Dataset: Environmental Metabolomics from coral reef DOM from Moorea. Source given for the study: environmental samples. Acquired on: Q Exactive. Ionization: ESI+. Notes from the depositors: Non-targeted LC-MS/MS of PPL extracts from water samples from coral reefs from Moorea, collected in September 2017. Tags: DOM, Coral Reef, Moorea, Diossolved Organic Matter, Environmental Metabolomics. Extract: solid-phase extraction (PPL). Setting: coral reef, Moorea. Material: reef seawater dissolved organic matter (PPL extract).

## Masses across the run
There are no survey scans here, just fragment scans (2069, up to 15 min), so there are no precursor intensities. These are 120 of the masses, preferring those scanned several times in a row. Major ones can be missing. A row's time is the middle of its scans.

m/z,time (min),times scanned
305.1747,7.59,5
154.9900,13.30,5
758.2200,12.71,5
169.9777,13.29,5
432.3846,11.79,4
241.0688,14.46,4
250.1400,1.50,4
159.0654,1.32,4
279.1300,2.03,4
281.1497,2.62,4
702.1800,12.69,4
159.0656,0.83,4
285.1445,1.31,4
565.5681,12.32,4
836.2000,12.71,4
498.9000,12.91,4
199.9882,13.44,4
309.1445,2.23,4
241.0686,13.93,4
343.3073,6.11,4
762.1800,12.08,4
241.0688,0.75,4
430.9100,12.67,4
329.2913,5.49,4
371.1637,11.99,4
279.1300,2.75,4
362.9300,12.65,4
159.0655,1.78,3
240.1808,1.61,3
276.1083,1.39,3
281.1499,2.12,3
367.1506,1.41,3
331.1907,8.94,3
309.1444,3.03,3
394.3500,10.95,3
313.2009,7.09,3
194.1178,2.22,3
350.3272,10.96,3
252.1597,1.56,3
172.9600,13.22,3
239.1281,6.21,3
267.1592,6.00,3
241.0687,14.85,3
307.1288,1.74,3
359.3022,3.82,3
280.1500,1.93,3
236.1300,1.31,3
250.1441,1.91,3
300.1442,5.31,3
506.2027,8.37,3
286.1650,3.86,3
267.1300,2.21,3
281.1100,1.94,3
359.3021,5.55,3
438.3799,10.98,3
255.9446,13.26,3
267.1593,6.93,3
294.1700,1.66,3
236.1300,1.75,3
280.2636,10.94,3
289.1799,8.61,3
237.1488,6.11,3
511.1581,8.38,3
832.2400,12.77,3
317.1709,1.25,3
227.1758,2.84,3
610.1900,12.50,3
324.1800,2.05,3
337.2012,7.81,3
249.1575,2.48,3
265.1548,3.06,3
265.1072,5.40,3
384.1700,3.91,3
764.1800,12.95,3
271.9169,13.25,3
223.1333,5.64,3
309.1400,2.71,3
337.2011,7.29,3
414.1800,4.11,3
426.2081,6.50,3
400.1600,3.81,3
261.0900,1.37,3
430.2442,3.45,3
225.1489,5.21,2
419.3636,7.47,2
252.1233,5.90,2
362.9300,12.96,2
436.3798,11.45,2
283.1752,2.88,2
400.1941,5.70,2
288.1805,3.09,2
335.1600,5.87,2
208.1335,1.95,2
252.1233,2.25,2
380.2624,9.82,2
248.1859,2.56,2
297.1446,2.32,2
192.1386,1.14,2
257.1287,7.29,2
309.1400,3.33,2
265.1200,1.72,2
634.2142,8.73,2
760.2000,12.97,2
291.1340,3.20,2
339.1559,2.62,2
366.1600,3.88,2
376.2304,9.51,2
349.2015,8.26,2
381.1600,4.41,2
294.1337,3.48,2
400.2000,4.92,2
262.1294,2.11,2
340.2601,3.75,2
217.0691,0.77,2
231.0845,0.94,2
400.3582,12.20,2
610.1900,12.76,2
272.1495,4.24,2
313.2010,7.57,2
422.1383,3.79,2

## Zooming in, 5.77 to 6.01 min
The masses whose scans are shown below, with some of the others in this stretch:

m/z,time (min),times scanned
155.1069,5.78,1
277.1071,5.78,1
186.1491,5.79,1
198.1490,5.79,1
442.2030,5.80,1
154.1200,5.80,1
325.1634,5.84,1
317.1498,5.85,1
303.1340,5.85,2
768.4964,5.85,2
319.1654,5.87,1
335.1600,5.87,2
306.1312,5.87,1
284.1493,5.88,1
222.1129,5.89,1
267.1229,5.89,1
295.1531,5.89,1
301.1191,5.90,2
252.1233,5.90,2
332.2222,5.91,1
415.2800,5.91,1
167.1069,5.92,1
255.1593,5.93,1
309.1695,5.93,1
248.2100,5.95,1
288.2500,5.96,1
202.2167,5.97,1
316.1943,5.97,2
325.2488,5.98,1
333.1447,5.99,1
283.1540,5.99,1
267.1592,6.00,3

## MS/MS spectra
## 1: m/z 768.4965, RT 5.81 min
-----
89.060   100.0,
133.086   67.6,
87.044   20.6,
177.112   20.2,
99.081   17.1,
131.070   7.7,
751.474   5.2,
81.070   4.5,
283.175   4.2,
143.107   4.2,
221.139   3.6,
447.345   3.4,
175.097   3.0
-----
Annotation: Ion C34H74NO17+, likely [M+NH4]+ of C34H70O17; structure open.
Structure candidates for C34H70O17 [M+NH4]+, most likely first:
CCC(CO)(COCCOCCOCCOCCOCCOCCOCCO)COCCOCCOCCOCCOCCOCCOCCO (in silico): 7%
CCC(COCCOCCOCCOCCO)(COCCOCCOCCOCCOCCO)COCCOCCOCCOCCOCCO (in silico): 4%
something else: 89%
Annotated peaks:
m/z 81.070 C6H9+
m/z 87.044 C4H7O2+
m/z 89.060 C4H9O2+
m/z 99.081 C6H11O+
m/z 131.070 C6H11O3+
m/z 133.086 C6H13O3+
m/z 143.107 C8H15O2+
m/z 177.112 C8H17O4+
m/z 283.175 C12H27O7+

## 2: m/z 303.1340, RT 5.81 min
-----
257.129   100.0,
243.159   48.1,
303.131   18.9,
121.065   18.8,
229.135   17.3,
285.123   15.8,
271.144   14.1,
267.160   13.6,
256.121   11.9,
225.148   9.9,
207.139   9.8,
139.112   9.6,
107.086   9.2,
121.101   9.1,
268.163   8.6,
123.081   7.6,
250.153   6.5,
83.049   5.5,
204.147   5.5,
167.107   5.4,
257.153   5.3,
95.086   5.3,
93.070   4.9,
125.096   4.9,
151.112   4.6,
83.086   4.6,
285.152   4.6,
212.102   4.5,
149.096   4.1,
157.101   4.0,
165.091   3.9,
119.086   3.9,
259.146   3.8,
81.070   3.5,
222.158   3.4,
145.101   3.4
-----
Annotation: Ion C16H19N2O4+, likely [M+H]+ of C16H18N2O4; structure open.
Annotated peaks:
m/z 83.049 C5H7O+
m/z 83.086 C6H11+
m/z 93.070 C7H9+
m/z 95.086 C7H11+
m/z 107.086 C8H11+
m/z 121.065 C8H9O+
m/z 121.101 C9H13+
m/z 123.081 C8H11O+
m/z 125.096 C8H13O+
m/z 139.112 C9H15O+
m/z 149.096 C10H13O+
m/z 151.112 C10H15O+
m/z 167.107 C10H15O2+
m/z 207.139 C13H19O2+ (loss of C3N2O2)
m/z 229.135 C14H17N2O+ (loss of C2H2O3)
m/z 256.121 C15H16N2O2+•
m/z 257.129 C15H17N2O2+ (loss of CH2O2)
m/z 303.131 precursor

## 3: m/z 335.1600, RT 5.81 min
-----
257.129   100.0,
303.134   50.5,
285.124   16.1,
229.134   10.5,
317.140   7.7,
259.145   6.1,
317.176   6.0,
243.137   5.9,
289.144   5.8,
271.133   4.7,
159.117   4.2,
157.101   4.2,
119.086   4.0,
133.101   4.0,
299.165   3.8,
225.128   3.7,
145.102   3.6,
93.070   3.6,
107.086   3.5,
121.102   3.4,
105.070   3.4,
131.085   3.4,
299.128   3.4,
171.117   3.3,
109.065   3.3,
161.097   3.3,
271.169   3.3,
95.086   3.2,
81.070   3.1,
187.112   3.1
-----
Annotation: Ion C17H23N2O5+, likely [M+H]+ of C17H22N2O5; structure open.
Annotated peaks:
m/z 119.086 C9H11+
m/z 157.101 C12H13+
m/z 159.117 C12H15+
m/z 229.134 C14H17N2O+
m/z 257.129 C15H17N2O2+ (loss of C2H6O3)
m/z 259.145 C15H19N2O2+ (loss of C2H4O3)
m/z 285.124 C16H17N2O3+
m/z 303.134 C16H19N2O4+ (loss of CH4O)

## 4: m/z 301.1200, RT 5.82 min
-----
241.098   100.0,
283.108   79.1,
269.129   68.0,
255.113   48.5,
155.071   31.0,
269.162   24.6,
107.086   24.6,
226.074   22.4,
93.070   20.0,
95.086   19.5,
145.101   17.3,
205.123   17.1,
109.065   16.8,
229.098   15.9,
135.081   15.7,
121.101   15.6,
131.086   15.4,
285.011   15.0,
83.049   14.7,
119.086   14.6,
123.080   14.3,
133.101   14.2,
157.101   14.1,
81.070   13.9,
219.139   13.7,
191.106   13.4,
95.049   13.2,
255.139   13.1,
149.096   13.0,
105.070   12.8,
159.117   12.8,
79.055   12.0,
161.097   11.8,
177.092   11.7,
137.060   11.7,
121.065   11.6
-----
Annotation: Tentative composition C19H18NaO2+. This ion alone may not settle the call.

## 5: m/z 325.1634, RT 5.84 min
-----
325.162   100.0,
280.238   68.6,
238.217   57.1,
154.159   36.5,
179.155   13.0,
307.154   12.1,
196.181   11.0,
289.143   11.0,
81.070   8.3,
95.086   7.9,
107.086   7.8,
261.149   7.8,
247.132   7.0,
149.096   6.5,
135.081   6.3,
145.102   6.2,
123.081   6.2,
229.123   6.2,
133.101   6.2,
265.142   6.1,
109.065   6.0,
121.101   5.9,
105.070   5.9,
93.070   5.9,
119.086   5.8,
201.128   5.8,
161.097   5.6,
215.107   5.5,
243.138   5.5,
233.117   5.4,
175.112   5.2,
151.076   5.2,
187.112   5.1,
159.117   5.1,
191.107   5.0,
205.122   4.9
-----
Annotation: Precursor loses H2O to 307.154, 2 H2O to 289.143. Fragments with one fitting formula: 159.117 C12H15+, 154.159 C10H20N+, 151.076 C9H11O2+, 149.096 C10H13O+, 145.102 C11H13+, 135.081 C9H11O+, 133.101 C10H13+, 123.081 C8H11O+, 121.101 C9H13+, 119.086 C9H11+, 109.065 C7H9O+, 107.086 C8H11+, 105.070 C8H9+, 95.086 C7H11+, 93.070 C7H9+, 81.070 C6H9+.

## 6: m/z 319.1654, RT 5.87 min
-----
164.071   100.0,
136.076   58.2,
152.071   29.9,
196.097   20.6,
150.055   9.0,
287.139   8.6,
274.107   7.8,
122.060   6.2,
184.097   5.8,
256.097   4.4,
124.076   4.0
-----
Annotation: Ion C17H23N2O4+, likely [M+H]+ of C17H22N2O4; structure open.
Annotated peaks:
m/z 122.060 C7H8NO+
m/z 124.076 C7H10NO+
m/z 136.076 C8H10NO+
m/z 150.055 C8H8NO2+
m/z 152.071 C8H10NO2+
m/z 164.071 C9H10NO2+
m/z 184.097 C9H14NO3+
m/z 196.097 C10H14NO3+
m/z 256.097 C15H14NO3+
m/z 274.107 C15H16NO4+ (loss of C2H7N)
m/z 287.139 C16H19N2O3+ (loss of CH4O)

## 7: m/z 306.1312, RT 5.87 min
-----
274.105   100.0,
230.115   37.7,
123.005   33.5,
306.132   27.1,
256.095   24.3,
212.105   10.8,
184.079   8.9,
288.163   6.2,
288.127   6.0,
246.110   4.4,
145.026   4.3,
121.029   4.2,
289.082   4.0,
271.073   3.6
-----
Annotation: Tentative composition C14H21NNaO5+.
Annotated peaks:
m/z 121.029 C7H5O2+
m/z 123.005 C4H4NaO3+
m/z 145.026 C7H6NaO2+
m/z 212.105 C12H15NNaO+ (loss of C2H6O4)
m/z 230.115 C12H17NNaO2+ (loss of C2H4O3)
m/z 246.110 C12H17NNaO3+ (loss of C2H4O2)
m/z 274.105 C13H17NNaO4+ (loss of CH4O)
m/z 306.132 precursor

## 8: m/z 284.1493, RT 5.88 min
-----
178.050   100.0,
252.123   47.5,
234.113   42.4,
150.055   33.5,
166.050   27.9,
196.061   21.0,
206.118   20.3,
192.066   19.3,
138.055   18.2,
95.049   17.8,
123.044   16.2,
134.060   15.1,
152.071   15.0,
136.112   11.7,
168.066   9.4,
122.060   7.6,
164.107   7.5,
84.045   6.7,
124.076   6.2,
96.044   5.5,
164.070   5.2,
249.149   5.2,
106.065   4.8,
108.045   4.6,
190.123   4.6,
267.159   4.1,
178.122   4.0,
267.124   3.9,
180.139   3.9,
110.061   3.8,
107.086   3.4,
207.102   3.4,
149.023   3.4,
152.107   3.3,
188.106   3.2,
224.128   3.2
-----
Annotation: Tentative composition C14H22NO5+.
Annotated peaks:
m/z 84.045 C4H6NO+
m/z 95.049 C6H7O+
m/z 96.044 C5H6NO+
m/z 106.065 C7H8N+
m/z 108.045 C6H6NO+
m/z 122.060 C7H8NO+
m/z 123.044 C7H7O2+
m/z 124.076 C7H10NO+
m/z 134.060 C8H8NO+
m/z 136.112 C9H14N+
m/z 138.055 C7H8NO2+
m/z 150.055 C8H8NO2+
m/z 152.071 C8H10NO2+
m/z 164.070 C9H10NO2+
m/z 164.107 C10H14NO+
m/z 166.050 C8H8NO3+
m/z 168.066 C8H10NO3+
m/z 190.123 C12H16NO+ (loss of C2H6O4)
m/z 196.061 C9H10NO4+ (loss of C5H12O)
m/z 206.118 C12H16NO2+ (loss of C2H6O3)
m/z 234.113 C13H16NO3+
m/z 252.123 C13H18NO4+ (loss of CH4O)

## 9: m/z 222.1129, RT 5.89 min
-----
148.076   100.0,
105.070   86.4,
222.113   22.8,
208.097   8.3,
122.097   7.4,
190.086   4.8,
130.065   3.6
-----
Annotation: Ion C12H16NO3+, likely [M+H]+ of C12H15NO3; structure open. Class: Fatty Acyls.
Structure candidates for C12H15NO3 [M+H]+, most likely first:
methyl 3-oxo-3-(2-phenylethylamino)propanoate, COC(=O)CC(=O)NCCc1ccccc1: 18%
O=C(O)CCC(=O)NCCc1ccccc1: 4%
something else: 78%
Annotated peaks:
m/z 105.070 C8H9+
m/z 122.097 C8H12N+
m/z 148.076 C9H10NO+ (loss of C3H6O2)
m/z 190.086 C11H12NO2+ (loss of CH4O)
m/z 208.097 C11H14NO3+ (loss of CH2)
m/z 222.113 precursor

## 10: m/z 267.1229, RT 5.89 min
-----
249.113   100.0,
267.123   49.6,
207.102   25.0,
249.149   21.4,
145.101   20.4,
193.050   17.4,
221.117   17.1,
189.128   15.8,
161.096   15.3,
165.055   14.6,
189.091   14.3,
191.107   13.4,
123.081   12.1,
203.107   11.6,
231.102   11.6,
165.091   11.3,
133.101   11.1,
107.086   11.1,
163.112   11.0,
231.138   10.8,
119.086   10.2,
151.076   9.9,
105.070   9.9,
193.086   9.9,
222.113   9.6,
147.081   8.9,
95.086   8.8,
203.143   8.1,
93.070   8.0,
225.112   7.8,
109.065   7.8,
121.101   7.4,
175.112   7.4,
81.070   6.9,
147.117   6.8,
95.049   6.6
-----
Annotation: The ion is C14H19O5+.
Annotated peaks:
m/z 81.070 C6H9+
m/z 93.070 C7H9+
m/z 95.049 C6H7O+
m/z 95.086 C7H11+
m/z 105.070 C8H9+
m/z 107.086 C8H11+
m/z 109.065 C7H9O+
m/z 119.086 C9H11+
m/z 121.101 C9H13+
m/z 123.081 C8H11O+
m/z 133.101 C10H13+
m/z 145.101 C11H13+
m/z 147.081 C10H11O+
m/z 147.117 C11H15+
m/z 151.076 C9H11O2+
m/z 161.096 C11H13O+
m/z 163.112 C11H15O+
m/z 165.055 C9H9O3+
m/z 165.091 C10H13O2+
m/z 175.112 C12H15O+ (loss of C2H4O4)
m/z 189.091 C12H13O2+ (loss of C2H6O3)
m/z 189.128 C13H17O+ (loss of CH2O4)
m/z 191.107 C12H15O2+ (loss of C2H4O3)
m/z 193.050 C10H9O4+ (loss of C4H10O)
m/z 193.086 C11H13O3+ (loss of C3H6O2)
m/z 203.107 C13H15O2+ (loss of CH2O2 + H2O)
m/z 207.102 C12H15O3+ (loss of C2H4O2)
m/z 221.117 C13H17O3+ (loss of CH2O2)
m/z 225.112 C12H17O4+ (loss of C2H2O)
m/z 231.102 C14H15O3+ (loss of 2 H2O)
m/z 249.113 C14H17O4+ (loss of H2O)
m/z 267.123 precursor

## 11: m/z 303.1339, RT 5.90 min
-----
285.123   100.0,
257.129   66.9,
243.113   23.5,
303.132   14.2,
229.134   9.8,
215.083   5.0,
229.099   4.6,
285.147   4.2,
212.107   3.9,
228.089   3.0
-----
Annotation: The ion is C16H19N2O4+.
Annotated peaks:
m/z 215.083 C12H11N2O2+ (loss of C4H8O2)
m/z 229.134 C14H17N2O+ (loss of C2H2O3)
m/z 243.113 C14H15N2O2+ (loss of C2H4O2)
m/z 257.129 C15H17N2O2+ (loss of CH2O2)
m/z 285.123 C16H17N2O3+ (loss of H2O)
m/z 303.132 precursor

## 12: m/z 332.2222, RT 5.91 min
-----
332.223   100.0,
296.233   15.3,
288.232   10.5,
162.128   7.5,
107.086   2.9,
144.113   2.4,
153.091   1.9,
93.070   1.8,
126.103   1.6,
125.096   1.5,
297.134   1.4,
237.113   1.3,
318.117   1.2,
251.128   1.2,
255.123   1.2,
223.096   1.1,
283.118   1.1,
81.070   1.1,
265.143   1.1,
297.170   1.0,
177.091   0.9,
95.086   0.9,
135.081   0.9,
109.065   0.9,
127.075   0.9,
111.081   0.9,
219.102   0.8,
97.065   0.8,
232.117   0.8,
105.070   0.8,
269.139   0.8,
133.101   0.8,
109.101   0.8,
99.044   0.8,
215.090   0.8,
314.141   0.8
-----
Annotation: Tentative composition C20H30NO3+.
Annotated peaks:
m/z 81.070 C6H9+
m/z 93.070 C7H9+
m/z 95.086 C7H11+
m/z 97.065 C6H9O+
m/z 99.044 C5H7O2+
m/z 105.070 C8H9+
m/z 107.086 C8H11+
m/z 109.065 C7H9O+
m/z 109.101 C8H13+
m/z 111.081 C7H11O+
m/z 125.096 C8H13O+
m/z 127.075 C7H11O2+
m/z 133.101 C10H13+
m/z 135.081 C9H11O+
m/z 153.091 C9H13O2+
m/z 162.128 C11H16N+
m/z 177.091 C11H13O2+
m/z 219.102 C13H15O3+
m/z 288.232 C19H30NO+ (loss of CO2)
m/z 332.223 precursor

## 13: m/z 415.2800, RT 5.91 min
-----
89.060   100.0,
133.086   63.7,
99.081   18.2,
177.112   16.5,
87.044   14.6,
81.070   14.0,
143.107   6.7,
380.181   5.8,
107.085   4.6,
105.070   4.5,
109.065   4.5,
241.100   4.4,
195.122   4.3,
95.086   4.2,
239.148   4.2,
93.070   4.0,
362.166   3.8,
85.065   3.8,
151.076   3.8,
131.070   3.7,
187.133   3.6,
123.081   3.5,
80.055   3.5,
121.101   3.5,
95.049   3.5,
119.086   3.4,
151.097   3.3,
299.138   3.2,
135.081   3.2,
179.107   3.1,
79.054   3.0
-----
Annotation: Fragments with one fitting formula: 143.107 C8H15O2+, 133.086 C6H13O3+, 99.081 C6H11O+, 89.060 C4H9O2+, 87.044 C4H7O2+, 81.070 C6H9+. Commonly read as 133.086 (polyethylene glycol unit), 89.060 (polyethylene glycol unit), though other structures fit. Tentative formulas, best first: C21H39N2O6+ 0.15.

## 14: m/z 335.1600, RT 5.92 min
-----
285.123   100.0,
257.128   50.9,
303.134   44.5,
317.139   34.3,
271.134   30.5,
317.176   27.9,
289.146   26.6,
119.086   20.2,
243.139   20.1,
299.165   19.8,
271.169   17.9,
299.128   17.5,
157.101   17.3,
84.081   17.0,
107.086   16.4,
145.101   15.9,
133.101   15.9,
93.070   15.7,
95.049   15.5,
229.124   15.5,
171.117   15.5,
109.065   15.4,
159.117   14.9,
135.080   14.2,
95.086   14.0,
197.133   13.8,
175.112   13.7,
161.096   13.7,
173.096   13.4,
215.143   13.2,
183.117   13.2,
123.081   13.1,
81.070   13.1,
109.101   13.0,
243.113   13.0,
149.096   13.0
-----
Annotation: Ion C17H23N2O5+, likely [M+H]+ of C17H22N2O5; structure open. This scan alone may not settle the call.
Annotated peaks:
m/z 81.070 C6H9+
m/z 84.081 C5H10N+
m/z 93.070 C7H9+
m/z 95.049 C6H7O+
m/z 95.086 C7H11+
m/z 107.086 C8H11+
m/z 109.065 C7H9O+
m/z 109.101 C8H13+
m/z 119.086 C9H11+
m/z 123.081 C8H11O+
m/z 133.101 C10H13+
m/z 135.080 C9H11O+
m/z 145.101 C11H13+
m/z 149.096 C10H13O+
m/z 157.101 C12H13+
m/z 159.117 C12H15+
m/z 161.096 C11H13O+
m/z 171.117 C13H15+
m/z 173.096 C12H13O+
m/z 175.112 C12H15O+
m/z 183.117 C14H15+
m/z 197.133 C15H17+
m/z 215.143 C15H19O+
m/z 243.113 C14H15N2O2+ (loss of C3H8O3)
m/z 243.139 C16H19O2+ (loss of CH4N2O3)
m/z 257.128 C15H17N2O2+ (loss of C2H6O3)
m/z 285.123 C16H17N2O3+
m/z 303.134 C16H19N2O4+ (loss of CH4O)

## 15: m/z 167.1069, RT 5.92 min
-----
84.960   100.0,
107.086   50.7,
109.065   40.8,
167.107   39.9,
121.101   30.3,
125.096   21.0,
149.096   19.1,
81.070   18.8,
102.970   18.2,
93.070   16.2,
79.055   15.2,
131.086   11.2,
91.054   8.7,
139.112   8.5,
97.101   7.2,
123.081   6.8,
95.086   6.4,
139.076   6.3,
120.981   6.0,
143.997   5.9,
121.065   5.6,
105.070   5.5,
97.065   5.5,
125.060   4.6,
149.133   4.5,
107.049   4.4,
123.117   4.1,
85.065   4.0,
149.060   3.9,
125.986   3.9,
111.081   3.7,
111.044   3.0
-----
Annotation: Ion C10H15O2+, likely [M+H]+ of C10H14O2; structure open.
Annotated peaks:
m/z 79.055 C6H7+ (loss of C4H8O2)
m/z 81.070 C6H9+ (loss of C4H6O2)
m/z 85.065 C5H9O+ (loss of C5H6O)
m/z 91.054 C7H7+ (loss of C3H8O2)
m/z 93.070 C7H9+ (loss of C3H6O2)
m/z 95.086 C7H11+ (loss of C3H4O2)
m/z 97.065 C6H9O+ (loss of C4H6O)
m/z 97.101 C7H13+ (loss of C3H2O2)
m/z 105.070 C8H9+ (loss of C2H6O2)
m/z 107.049 C7H7O+ (loss of C3H8O)
m/z 107.086 C8H11+ (loss of C2H4O2)
m/z 109.065 C7H9O+ (loss of C3H6O)
m/z 121.065 C8H9O+ (loss of C2H6O)
m/z 121.101 C9H13+ (loss of CH2O2)
m/z 123.081 C8H11O+ (loss of C2H4O)
m/z 123.117 C9H15+ (loss of CO2)
m/z 125.060 C7H9O2+ (loss of C3H6)
m/z 125.096 C8H13O+ (loss of C2H2O)
m/z 131.086 C10H11+ (loss of 2 H2O)
m/z 139.076 C8H11O2+ (loss of C2H4)
m/z 139.112 C9H15O+ (loss of CO)
m/z 149.096 C10H13O+ (loss of H2O)
m/z 167.107 precursor

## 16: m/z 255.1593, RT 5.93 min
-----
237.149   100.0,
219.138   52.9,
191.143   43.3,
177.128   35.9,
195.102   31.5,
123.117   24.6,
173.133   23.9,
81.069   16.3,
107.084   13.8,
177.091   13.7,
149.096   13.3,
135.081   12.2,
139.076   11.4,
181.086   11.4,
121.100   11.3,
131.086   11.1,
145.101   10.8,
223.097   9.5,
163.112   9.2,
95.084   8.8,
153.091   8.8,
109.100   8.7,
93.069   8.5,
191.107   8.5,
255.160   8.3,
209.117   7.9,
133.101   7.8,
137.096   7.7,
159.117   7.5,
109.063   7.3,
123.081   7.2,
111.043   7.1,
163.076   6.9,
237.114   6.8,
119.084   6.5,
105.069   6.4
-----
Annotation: Ion C14H23O4+, likely [M+H]+ of C14H22O4; structure open.
Annotated peaks:
m/z 123.081 C8H11O+
m/z 123.117 C9H15+
m/z 131.086 C10H11+
m/z 133.101 C10H13+
m/z 135.081 C9H11O+
m/z 137.096 C9H13O+
m/z 139.076 C8H11O2+
m/z 145.101 C11H13+
m/z 149.096 C10H13O+
m/z 153.091 C9H13O2+
m/z 159.117 C12H15+
m/z 163.112 C11H15O+ (loss of C3H8O3)
m/z 173.133 C13H17+
m/z 177.091 C11H13O2+
m/z 177.128 C12H17O+ (loss of C2H6O3)
m/z 181.086 C10H13O3+ (loss of C4H10O)
m/z 191.107 C12H15O2+
m/z 191.143 C13H19O+ (loss of CH2O2 + H2O)
m/z 195.102 C11H15O3+ (loss of C3H8O)
m/z 209.117 C12H17O3+ (loss of C2H6O)
m/z 219.138 C14H19O2+ (loss of 2 H2O)
m/z 237.149 C14H21O3+ (loss of H2O)
m/z 255.160 precursor

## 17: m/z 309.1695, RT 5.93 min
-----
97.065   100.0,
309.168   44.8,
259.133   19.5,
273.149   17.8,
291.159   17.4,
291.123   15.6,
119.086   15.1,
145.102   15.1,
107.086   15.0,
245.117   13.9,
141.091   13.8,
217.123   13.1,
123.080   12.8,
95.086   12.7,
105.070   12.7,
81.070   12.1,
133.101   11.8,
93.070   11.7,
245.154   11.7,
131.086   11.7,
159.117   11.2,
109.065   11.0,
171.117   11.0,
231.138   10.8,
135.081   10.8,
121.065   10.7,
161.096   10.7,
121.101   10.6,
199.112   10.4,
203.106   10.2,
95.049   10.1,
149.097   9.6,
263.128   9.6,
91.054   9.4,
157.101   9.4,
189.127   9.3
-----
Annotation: The ion is C17H25O5+.
Annotated peaks:
m/z 81.070 C6H9+
m/z 91.054 C7H7+
m/z 93.070 C7H9+
m/z 95.049 C6H7O+
m/z 95.086 C7H11+
m/z 97.065 C6H9O+
m/z 105.070 C8H9+
m/z 107.086 C8H11+
m/z 109.065 C7H9O+
m/z 119.086 C9H11+
m/z 121.065 C8H9O+
m/z 121.101 C9H13+
m/z 123.080 C8H11O+
m/z 131.086 C10H11+
m/z 133.101 C10H13+
m/z 135.081 C9H11O+
m/z 141.091 C8H13O2+
m/z 145.102 C11H13+
m/z 149.097 C10H13O+
m/z 157.101 C12H13+
m/z 159.117 C12H15+
m/z 161.096 C11H13O+
m/z 171.117 C13H15+
m/z 189.127 C13H17O+
m/z 199.112 C14H15O+
m/z 203.106 C13H15O2+
m/z 217.123 C14H17O2+ (loss of C3H8O3)
m/z 231.138 C15H19O2+ (loss of C2H6O3)
m/z 245.117 C15H17O3+
m/z 245.154 C16H21O2+ (loss of CH2O2 + H2O)
m/z 259.133 C16H19O3+
m/z 263.128 C15H19O4+ (loss of C2H6O)
m/z 273.149 C17H21O3+ (loss of 2 H2O)
m/z 291.159 C17H23O4+ (loss of H2O)
m/z 309.168 precursor

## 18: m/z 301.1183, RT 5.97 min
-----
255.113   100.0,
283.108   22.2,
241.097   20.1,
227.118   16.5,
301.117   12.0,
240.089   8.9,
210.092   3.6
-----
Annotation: The ion is C16H17N2O4+.
Annotated peaks:
m/z 227.118 C14H15N2O+ (loss of C2H2O3)
m/z 241.097 C14H13N2O2+ (loss of C2H4O2)
m/z 255.113 C15H15N2O2+ (loss of CH2O2)
m/z 283.108 C16H15N2O3+ (loss of H2O)
m/z 301.117 precursor

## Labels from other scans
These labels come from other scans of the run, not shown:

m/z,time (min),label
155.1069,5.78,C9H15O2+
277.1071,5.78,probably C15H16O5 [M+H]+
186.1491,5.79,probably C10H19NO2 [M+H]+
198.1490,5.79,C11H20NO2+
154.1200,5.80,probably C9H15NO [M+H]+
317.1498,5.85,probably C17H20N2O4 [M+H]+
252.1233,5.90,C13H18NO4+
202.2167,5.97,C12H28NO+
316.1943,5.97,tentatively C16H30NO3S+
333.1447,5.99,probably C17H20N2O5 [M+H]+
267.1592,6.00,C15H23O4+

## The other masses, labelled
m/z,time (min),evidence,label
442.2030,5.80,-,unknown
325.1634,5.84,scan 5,unknown
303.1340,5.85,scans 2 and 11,probably C16H18N2O4 [M+H]+
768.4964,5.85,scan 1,"probably C34H70O17 [M+NH4]+, in a PEG-type series, so probably a contaminant"
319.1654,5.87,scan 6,probably C17H22N2O4 [M+H]+
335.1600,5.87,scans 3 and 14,probably C17H22N2O5 [M+H]+
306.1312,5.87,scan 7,tentatively C14H21NNaO5+
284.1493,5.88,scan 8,tentatively C14H22NO5+
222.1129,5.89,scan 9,probably C12H15NO3 [M+H]+
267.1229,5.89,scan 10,C14H19O5+
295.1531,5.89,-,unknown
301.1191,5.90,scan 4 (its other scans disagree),tentatively C19H18NaO2+
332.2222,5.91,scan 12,tentatively C20H30NO3+
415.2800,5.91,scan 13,unknown
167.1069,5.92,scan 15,probably C10H14O2 [M+H]+
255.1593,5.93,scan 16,probably C14H22O4 [M+H]+
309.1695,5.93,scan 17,C17H25O5+
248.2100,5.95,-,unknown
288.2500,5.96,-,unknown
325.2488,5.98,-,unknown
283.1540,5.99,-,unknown